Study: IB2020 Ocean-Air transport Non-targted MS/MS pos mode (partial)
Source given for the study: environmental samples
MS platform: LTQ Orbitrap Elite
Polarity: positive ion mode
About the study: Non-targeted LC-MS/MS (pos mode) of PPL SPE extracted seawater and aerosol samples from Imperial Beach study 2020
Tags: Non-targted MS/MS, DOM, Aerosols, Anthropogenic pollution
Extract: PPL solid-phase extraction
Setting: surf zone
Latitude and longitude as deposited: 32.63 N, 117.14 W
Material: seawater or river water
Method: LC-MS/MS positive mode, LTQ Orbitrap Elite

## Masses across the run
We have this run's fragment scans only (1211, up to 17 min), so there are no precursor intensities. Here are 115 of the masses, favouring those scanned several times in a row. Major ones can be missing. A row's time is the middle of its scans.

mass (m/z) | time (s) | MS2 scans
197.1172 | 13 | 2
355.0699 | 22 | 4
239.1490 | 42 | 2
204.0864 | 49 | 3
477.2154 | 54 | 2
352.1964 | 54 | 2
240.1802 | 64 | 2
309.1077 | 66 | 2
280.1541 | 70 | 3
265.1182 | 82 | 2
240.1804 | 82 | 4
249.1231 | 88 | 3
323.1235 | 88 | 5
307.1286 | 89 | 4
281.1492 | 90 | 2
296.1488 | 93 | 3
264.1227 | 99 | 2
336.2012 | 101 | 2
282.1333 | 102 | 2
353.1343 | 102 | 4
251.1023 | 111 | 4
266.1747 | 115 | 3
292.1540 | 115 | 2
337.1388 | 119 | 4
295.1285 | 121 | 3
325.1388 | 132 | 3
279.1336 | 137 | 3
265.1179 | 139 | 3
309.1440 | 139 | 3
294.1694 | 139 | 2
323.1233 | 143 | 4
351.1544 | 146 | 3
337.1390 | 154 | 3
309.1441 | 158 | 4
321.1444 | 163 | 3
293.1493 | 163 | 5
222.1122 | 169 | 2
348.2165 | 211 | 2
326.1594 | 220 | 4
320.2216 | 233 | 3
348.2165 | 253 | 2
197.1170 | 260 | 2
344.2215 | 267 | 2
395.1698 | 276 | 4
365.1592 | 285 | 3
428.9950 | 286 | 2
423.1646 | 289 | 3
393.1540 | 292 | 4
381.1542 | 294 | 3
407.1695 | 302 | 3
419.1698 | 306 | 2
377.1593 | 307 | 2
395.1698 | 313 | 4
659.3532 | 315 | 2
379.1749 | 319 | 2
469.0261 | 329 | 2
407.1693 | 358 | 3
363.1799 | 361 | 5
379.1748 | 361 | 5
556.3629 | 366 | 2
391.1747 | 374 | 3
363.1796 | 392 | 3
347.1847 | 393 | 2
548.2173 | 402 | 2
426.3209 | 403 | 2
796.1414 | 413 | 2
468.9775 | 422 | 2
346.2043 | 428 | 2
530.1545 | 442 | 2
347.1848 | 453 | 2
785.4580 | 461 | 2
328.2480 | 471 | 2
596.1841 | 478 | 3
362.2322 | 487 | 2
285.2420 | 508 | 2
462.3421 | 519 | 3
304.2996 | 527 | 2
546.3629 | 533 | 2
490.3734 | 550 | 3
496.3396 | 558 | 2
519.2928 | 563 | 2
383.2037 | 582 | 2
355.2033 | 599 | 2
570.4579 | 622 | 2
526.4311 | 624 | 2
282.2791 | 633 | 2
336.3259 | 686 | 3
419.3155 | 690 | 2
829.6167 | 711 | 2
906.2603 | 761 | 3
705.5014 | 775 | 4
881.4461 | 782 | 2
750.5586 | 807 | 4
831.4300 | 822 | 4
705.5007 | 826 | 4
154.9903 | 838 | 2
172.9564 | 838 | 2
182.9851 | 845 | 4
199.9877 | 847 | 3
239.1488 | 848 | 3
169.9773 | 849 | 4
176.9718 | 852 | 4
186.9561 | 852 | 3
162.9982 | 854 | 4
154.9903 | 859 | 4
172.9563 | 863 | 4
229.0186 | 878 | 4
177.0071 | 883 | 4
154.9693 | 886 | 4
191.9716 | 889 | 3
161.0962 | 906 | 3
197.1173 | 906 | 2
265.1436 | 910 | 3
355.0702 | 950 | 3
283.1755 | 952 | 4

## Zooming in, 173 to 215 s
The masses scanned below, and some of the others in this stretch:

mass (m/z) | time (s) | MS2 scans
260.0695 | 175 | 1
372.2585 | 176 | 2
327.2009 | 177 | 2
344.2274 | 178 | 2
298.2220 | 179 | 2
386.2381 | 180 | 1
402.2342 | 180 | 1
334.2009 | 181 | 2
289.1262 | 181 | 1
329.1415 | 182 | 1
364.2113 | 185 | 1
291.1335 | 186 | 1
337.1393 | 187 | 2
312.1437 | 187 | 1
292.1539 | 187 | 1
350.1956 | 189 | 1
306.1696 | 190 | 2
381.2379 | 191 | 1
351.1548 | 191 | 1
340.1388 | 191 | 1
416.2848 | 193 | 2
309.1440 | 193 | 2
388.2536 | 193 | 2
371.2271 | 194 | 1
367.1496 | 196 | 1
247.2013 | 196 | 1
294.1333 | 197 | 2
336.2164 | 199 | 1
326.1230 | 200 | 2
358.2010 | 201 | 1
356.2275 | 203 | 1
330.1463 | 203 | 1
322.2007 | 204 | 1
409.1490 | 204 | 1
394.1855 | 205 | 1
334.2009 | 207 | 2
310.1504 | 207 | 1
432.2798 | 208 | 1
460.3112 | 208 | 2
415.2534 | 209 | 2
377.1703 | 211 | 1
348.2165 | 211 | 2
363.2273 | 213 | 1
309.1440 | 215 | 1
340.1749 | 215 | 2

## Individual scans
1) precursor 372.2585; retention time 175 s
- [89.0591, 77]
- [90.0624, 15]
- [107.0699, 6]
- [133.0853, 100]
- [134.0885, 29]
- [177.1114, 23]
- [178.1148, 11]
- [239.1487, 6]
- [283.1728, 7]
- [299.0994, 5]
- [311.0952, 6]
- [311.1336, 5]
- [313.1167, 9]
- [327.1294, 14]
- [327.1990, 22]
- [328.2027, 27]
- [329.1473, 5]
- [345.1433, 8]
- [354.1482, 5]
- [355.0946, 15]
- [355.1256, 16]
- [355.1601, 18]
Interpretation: Tentatively CCOCCOCCOCCOCCOCCOCCOCCO (C16H34O8, [M+NH4]+). Class: Organooxygen compounds.
Chance of each structure for C16H34O8 [M+NH4]+:
CCOCCOCCOCCOCCOCCOCCOCCO (0.52)
OCCOCCOCCOCCCCOCCOCCOCCO (0.04)
none of these (0.44)
Peak formulas, by exact mass:
m/z 89.0591 C4H9O2+
m/z 107.0699 C4H11O3+
m/z 133.0853 C6H13O3+
m/z 177.1114 C8H17O4+
m/z 239.1487 C10H23O6+
m/z 283.1728 C12H27O7+ loss of C4H11NO
m/z 327.1990 C14H31O8+ loss of C2H7N

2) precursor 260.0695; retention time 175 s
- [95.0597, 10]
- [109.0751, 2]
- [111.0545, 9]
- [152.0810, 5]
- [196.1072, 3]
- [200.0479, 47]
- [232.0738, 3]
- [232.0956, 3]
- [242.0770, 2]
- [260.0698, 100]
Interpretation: Ion formula C9H14N3O4S+; adduct and structure open. Class: Carboxylic acids and derivatives.
Peak formulas, by exact mass:
m/z 95.0597 C5H7N2+
m/z 109.0751 C6H9N2+
m/z 111.0545 C5H7N2O+
m/z 152.0810 C7H10N3O+
m/z 196.1072 C9H14N3O2+ loss of O2S
m/z 200.0479 C7H10N3O2S+ loss of C2H4O2
m/z 232.0738 C8H14N3O3S+ loss of CO
m/z 260.0698 C9H14N3O4S+ precursor

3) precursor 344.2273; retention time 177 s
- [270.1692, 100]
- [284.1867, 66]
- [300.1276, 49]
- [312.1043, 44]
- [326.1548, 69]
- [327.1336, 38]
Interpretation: Ion formula probably C14H34NO8+. A better scan would help confirm this.

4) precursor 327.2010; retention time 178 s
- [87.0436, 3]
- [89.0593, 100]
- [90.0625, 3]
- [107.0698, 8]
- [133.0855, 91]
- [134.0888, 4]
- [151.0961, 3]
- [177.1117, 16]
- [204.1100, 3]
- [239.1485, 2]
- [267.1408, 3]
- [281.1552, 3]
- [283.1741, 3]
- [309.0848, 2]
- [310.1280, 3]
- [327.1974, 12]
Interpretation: Ion formula C14H31O8+; adduct and structure open.
Peak formulas, by exact mass:
m/z 89.0593 C4H9O2+
m/z 107.0698 C4H11O3+
m/z 133.0855 C6H13O3+
m/z 177.1117 C8H17O4+
m/z 327.1974 C14H31O8+ precursor

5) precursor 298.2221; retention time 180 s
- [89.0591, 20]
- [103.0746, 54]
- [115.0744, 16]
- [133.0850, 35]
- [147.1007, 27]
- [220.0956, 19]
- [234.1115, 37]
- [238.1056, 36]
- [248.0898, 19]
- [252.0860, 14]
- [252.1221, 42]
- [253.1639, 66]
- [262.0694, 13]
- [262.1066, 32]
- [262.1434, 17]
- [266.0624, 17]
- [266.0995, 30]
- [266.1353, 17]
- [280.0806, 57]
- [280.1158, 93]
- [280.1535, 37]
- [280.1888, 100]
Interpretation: Ion C13H32NO6+, likely [M+NH4]+ of C13H28O6; structure open.

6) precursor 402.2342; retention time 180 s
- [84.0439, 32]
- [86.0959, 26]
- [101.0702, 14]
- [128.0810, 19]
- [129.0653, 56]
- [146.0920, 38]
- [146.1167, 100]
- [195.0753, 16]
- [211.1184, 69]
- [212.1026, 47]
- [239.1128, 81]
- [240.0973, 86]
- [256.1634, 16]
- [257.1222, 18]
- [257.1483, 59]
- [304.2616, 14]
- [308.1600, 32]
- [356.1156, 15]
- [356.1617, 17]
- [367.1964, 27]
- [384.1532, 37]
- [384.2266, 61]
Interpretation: Ion C17H32N5O6+, likely [M+H]+ of C17H31N5O6; structure open. Class: Polypeptides.
Chance of each structure for C17H31N5O6 [M+H]+:
COC(=O)C(CC(C)C)NC(=O)C(CCC(N)=O)NC(=O)C(N)CCC(N)=O (in silico) (0.07)
CCC(C)C(NC(=O)C(CCC(N)=O)NC(=O)C(N)CCC(N)=O)C(=O)OC (in silico) (0.05)
none of these (0.88)
Peak formulas, by exact mass:
m/z 84.0439 C4H6NO+
m/z 86.0959 C5H12N+
m/z 101.0702 C4H9N2O+
m/z 128.0810 C5H10N3O+
m/z 129.0653 C5H9N2O2+
m/z 146.0920 C5H12N3O2+
m/z 146.1167 C7H16NO2+
m/z 195.0753 C9H11N2O3+
m/z 211.1184 C9H15N4O2+
m/z 212.1026 C9H14N3O3+
m/z 239.1128 C10H15N4O3+
m/z 240.0973 C10H14N3O4+
m/z 256.1634 C12H22N3O3+
m/z 257.1483 C12H21N2O4+
m/z 308.1600 C15H22N3O4+
m/z 367.1964 C17H27N4O5+ loss of H2O + NH3

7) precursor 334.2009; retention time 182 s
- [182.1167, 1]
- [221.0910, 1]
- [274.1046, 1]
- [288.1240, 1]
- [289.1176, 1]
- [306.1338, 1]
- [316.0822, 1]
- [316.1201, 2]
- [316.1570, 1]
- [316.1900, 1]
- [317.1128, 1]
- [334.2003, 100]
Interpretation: Ion formula probably C19H28NO4+.

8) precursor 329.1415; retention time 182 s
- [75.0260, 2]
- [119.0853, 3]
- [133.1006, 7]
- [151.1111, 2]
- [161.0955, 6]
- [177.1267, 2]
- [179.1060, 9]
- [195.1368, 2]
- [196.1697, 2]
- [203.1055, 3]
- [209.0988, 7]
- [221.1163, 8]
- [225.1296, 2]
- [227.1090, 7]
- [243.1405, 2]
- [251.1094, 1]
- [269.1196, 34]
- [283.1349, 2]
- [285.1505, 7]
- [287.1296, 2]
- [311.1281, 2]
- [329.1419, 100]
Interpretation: C16H25O5S+ fits the precursor's mass; [M+H]+ of C16H24O5S. Structure not assigned.
Peak formulas, by exact mass:
m/z 75.0260 C3H7S+
m/z 119.0853 C9H11+
m/z 133.1006 C10H13+
m/z 151.1111 C10H15O+
m/z 161.0955 C11H13O+
m/z 177.1267 C12H17O+
m/z 179.1060 C11H15O2+
m/z 195.1368 C12H19O2+
m/z 203.1055 C13H15O2+
m/z 209.0988 C12H17OS+
m/z 221.1163 C13H17O3+
m/z 225.1296 C13H21OS+
m/z 227.1090 C12H19O2S+
m/z 243.1405 C13H23O2S+ loss of C3H2O3
m/z 251.1094 C14H19O2S+ loss of C2H6O3
m/z 269.1196 C14H21O3S+ loss of C2H4O2
m/z 283.1349 C15H23O3S+ loss of CH2O2
m/z 285.1505 C15H25O3S+ loss of CO2
m/z 287.1296 C14H23O4S+ loss of C2H2O
m/z 329.1419 C16H25O5S+ precursor

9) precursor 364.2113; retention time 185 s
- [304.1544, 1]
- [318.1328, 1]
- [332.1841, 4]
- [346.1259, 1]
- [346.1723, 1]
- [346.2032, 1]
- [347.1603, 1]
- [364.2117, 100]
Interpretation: Ion formula probably C20H30NO5+.
Peak formulas, by exact mass:
m/z 332.1841 C19H26NO4+ loss of CH4O
m/z 364.2117 C20H30NO5+ precursor

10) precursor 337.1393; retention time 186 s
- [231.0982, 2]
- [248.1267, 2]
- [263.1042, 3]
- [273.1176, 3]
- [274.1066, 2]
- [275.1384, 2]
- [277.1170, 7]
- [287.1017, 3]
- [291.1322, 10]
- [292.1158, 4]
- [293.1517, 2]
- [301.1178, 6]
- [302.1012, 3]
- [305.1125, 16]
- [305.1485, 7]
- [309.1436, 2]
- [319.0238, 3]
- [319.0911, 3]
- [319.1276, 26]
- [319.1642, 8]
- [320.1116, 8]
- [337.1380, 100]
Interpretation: Ion formula probably C16H21N2O6+.
Peak formulas, by exact mass:
m/z 248.1267 C14H18NO3+ loss of C2H3NO3
m/z 274.1066 C15H16NO4+ loss of CH5NO2
m/z 275.1384 C15H19N2O3+ loss of CH2O3
m/z 277.1170 C14H17N2O4+ loss of C2H4O2
m/z 287.1017 C15H15N2O4+
m/z 291.1322 C15H19N2O4+ loss of CH2O2
m/z 292.1158 C15H18NO5+ loss of CH3NO
m/z 301.1178 C16H17N2O4+ loss of 2 H2O
m/z 302.1012 C16H16NO5+ loss of H2O + NH3
m/z 305.1125 C15H17N2O5+ loss of CH4O
m/z 309.1436 C15H21N2O5+ loss of CO
m/z 319.1276 C16H19N2O5+ loss of H2O
m/z 320.1116 C16H18NO6+ loss of NH3
m/z 337.1380 C16H21N2O6+ precursor

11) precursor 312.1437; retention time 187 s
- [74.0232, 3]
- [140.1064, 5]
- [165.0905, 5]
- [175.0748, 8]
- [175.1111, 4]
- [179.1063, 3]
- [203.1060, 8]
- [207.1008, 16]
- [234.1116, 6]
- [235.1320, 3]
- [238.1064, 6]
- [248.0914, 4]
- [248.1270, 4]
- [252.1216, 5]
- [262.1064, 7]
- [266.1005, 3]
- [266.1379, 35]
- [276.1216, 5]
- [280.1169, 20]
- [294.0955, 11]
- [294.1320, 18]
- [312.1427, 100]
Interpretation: Ion C15H22NO6+, likely [M+H]+ of C15H21NO6; structure open.
Chance of each structure for C15H21NO6 [M+H]+:
Domoic acid, CC(=CC=CC(C)C(=O)O)C1CNC(C(=O)O)C1CC(=O)O (0.21)
none of these (0.79)
Peak formulas, by exact mass:
m/z 74.0232 C2H4NO2+
m/z 140.1064 C8H14NO+
m/z 165.0905 C10H13O2+
m/z 175.0748 C11H11O2+
m/z 175.1111 C12H15O+
m/z 179.1063 C11H15O2+
m/z 203.1060 C13H15O2+
m/z 207.1008 C12H15O3+
m/z 234.1116 C13H16NO3+ loss of C2H6O3
m/z 235.1320 C14H19O3+ loss of CH3NO3
m/z 238.1064 C12H16NO4+ loss of C3H6O2
m/z 248.0914 C13H14NO4+
m/z 248.1270 C14H18NO3+ loss of CH2O2 + H2O
m/z 252.1216 C13H18NO4+ loss of C2H4O2
m/z 262.1064 C14H16NO4+
m/z 266.1005 C13H16NO5+ loss of C2H6O
m/z 266.1379 C14H20NO4+ loss of CH2O2
m/z 276.1216 C15H18NO4+ loss of 2 H2O
m/z 280.1169 C14H18NO5+ loss of CH4O
m/z 294.1320 C15H20NO5+ loss of H2O
m/z 312.1427 C15H22NO6+ precursor

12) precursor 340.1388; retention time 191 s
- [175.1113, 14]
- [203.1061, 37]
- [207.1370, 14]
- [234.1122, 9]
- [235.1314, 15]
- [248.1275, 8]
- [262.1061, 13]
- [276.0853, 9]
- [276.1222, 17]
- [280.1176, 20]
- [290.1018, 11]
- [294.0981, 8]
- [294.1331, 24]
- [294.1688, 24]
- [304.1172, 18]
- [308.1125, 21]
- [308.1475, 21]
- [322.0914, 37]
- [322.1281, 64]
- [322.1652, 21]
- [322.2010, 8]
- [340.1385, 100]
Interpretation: Ion formula C16H22NO7+; adduct and structure open.
Peak formulas, by exact mass:
m/z 175.1113 C12H15O+
m/z 203.1061 C13H15O2+
m/z 207.1370 C13H19O2+
m/z 234.1122 C13H16NO3+
m/z 235.1314 C14H19O3+
m/z 248.1275 C14H18NO3+ loss of C2H4O4
m/z 262.1061 C14H16NO4+ loss of C2H6O3
m/z 276.0853 C14H14NO5+
m/z 276.1222 C15H18NO4+ loss of CH2O2 + H2O
m/z 280.1176 C14H18NO5+ loss of C2H4O2
m/z 290.1018 C15H16NO5+
m/z 294.1331 C15H20NO5+ loss of CH2O2
m/z 304.1172 C16H18NO5+ loss of 2 H2O
m/z 308.1125 C15H18NO6+ loss of CH4O
m/z 322.1281 C16H20NO6+ loss of H2O
m/z 340.1385 C16H22NO7+ precursor

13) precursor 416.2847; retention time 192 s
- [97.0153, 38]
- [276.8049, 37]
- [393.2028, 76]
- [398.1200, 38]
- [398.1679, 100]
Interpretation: Ion formula probably C18H42NO9+. A better scan would help confirm this.

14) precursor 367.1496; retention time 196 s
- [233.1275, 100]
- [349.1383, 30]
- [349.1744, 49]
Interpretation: Ion formula probably C17H23N2O7+.
Peak formulas, by exact mass:
m/z 233.1275 C13H17N2O2+
m/z 349.1383 C17H21N2O6+ loss of H2O

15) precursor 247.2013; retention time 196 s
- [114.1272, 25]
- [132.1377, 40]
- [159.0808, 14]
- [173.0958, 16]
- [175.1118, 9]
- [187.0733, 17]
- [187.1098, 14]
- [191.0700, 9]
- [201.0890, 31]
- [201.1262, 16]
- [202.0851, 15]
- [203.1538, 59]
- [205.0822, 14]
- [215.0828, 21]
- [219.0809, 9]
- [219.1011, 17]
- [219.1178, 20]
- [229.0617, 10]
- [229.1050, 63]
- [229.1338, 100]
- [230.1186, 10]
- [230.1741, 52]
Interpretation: Ion formula C12H27N2O3+; adduct and structure open. A better scan would help confirm this.

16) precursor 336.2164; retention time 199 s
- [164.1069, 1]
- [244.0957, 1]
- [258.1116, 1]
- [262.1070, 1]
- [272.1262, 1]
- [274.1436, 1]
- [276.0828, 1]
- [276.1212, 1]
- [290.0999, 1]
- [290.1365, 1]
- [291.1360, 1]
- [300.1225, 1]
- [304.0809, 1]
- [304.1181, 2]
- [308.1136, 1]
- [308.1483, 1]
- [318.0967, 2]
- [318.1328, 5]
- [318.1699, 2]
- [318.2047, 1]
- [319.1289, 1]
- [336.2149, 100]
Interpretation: Likely calcium adduct ion: CaC13H34N3O4+.

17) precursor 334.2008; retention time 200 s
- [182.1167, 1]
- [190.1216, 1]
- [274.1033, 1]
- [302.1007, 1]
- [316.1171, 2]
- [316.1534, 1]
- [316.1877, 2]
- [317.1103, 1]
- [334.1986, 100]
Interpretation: Ion formula C19H28NO4+; adduct and structure open. A better scan would help confirm this.

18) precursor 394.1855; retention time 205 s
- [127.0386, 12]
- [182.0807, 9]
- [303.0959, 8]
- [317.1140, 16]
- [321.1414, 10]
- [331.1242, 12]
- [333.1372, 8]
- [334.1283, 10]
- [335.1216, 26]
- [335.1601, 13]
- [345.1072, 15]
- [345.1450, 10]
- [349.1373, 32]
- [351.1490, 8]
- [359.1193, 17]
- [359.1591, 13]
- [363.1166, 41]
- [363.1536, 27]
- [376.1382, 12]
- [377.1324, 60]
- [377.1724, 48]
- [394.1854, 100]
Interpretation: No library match. No formula scored well. Fragments with one fitting formula: 127.0386 C6H7O3+.

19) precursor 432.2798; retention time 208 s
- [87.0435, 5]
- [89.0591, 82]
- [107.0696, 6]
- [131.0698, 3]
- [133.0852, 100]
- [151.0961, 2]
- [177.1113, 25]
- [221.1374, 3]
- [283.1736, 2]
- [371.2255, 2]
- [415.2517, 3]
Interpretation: Likely Nonaethylene glycol, OCCOCCOCCOCCOCCOCCOCCOCCOCCO (C18H38O10, [M+NH4]+). Class: Organooxygen compounds.
Chance of each structure for C18H38O10 [M+NH4]+:
Nonaethylene glycol, OCCOCCOCCOCCOCCOCCOCCOCCOCCO (0.88)
none of these (0.12)
Peak formulas, by exact mass:
m/z 87.0435 C4H7O2+
m/z 89.0591 C4H9O2+ (*CCOCCO)
m/z 107.0696 C4H11O3+ (*OCCOCCO)
m/z 133.0852 C6H13O3+ (*CCOCCOCCO)
m/z 177.1113 C8H17O4+ (*CCOCCOCCOCCO)

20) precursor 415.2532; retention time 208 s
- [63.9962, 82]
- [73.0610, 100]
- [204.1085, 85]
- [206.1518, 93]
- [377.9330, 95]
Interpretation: Comes out with scan 19, and the two masses fit one molecule, C18H38O10, as [M+NH4]+ there and [M+H]+ here. That would make the ion C18H39O10+.

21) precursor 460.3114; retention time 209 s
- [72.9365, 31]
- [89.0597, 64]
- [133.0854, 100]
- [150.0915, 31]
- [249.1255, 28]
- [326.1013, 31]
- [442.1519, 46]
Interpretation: Ion formula probably C20H46NO10+. Class: Organooxygen compounds. A better scan would help confirm this.
Peak formulas, by exact mass:
m/z 89.0597 C4H9O2+
m/z 133.0854 C6H13O3+
m/z 150.0915 C9H12NO+

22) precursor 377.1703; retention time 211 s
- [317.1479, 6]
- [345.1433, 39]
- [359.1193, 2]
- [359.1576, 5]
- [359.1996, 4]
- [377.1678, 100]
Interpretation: Ion C19H25N2O6+, likely [M+H]+ of C19H24N2O6; structure open.
Peak formulas, by exact mass:
m/z 317.1479 C17H21N2O4+ loss of C2H4O2
m/z 345.1433 C18H21N2O5+ loss of CH4O
m/z 359.1576 C19H23N2O5+ loss of H2O
m/z 377.1678 C19H25N2O6+ precursor

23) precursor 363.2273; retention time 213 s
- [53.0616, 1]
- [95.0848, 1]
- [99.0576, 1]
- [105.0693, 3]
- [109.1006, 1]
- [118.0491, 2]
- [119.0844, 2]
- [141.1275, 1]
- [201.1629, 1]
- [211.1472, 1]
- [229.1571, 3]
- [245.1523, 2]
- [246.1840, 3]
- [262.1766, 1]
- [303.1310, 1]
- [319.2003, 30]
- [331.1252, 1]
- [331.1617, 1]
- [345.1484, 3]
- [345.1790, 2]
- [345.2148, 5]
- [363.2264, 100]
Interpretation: Ion formula probably C20H31N2O4+.
Peak formulas, by exact mass:
m/z 105.0693 C8H9+
m/z 109.1006 C8H13+
m/z 118.0491 C4H8NO3+
m/z 119.0844 C9H11+
m/z 229.1571 C16H21O+
m/z 245.1523 C16H21O2+
m/z 246.1840 C16H24NO+
m/z 319.2003 C18H27N2O3+ loss of C2H4O
m/z 345.2148 C20H29N2O3+ loss of H2O
m/z 363.2264 C20H31N2O4+ precursor

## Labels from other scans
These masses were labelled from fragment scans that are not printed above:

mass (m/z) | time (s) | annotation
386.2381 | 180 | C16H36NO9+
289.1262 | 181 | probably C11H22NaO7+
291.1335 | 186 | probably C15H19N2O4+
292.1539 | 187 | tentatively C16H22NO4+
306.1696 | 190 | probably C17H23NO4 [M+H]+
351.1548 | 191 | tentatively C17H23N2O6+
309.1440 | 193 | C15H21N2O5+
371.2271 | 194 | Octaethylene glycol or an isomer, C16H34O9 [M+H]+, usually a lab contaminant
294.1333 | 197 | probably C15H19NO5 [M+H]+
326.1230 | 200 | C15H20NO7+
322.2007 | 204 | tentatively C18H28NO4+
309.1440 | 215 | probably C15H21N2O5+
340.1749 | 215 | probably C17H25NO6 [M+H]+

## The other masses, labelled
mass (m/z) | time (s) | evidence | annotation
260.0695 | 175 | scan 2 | C9H14N3O4S+
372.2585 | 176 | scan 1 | tentatively CCOCCOCCOCCOCCOCCOCCOCCO, C16H34O8 [M+NH4]+, usually a lab contaminant
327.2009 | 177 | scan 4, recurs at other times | C14H31O8+ (perhaps background, or a peak's tail)
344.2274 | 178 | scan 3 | tentatively C14H34NO8+, in a PEG-type series, so probably a contaminant
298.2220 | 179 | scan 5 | probably C13H28O6 [M+NH4]+
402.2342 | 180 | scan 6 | probably C17H31N5O6 [M+H]+
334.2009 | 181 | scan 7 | tentatively C19H28NO4+
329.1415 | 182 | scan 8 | probably C16H24O5S [M+H]+
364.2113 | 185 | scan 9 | tentatively C20H30NO5+
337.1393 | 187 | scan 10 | tentatively C16H21N2O6+
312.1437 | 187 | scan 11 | probably C15H21NO6 [M+H]+
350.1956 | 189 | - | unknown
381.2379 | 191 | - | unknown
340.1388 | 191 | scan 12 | C16H22NO7+
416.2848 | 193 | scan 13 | tentatively C18H42NO9+, in a PEG-type series, so probably a contaminant
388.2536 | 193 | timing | probably [M+NH4]+ of the molecule that gives 371.2271 (Octaethylene glycol or an isomer), usually a lab contaminant
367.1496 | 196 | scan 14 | tentatively C17H23N2O7+
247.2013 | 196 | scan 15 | probably C12H27N2O3+
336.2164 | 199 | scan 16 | probably a calcium adduct ion
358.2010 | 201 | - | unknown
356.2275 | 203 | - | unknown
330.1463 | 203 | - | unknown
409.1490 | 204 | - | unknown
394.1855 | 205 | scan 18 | unknown
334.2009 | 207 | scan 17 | probably C19H28NO4+
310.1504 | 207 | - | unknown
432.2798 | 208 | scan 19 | likely Nonaethylene glycol, C18H38O10 [M+NH4]+, usually a lab contaminant
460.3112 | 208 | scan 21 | tentatively C20H46NO10+, in a PEG-type series, so probably a contaminant
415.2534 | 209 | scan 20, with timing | probably [M+H]+ of the molecule that gives 432.2798 (likely Nonaethylene glycol), usually a lab contaminant
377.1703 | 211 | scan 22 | probably C19H24N2O6 [M+H]+
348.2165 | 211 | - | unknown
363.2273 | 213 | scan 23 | tentatively C20H31N2O4+

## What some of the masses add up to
- At 194 s, 2 masses probably come from one molecule, Octaethylene glycol or an isomer (C16H34O9), usually a lab contaminant: 371.2271 [M+H]+ and 388.2536 [M+NH4]+.
- At 208 s, 2 masses probably come from one molecule, likely Nonaethylene glycol (C18H38O10), usually a lab contaminant: 432.2798 [M+NH4]+ and 415.2534 [M+H]+.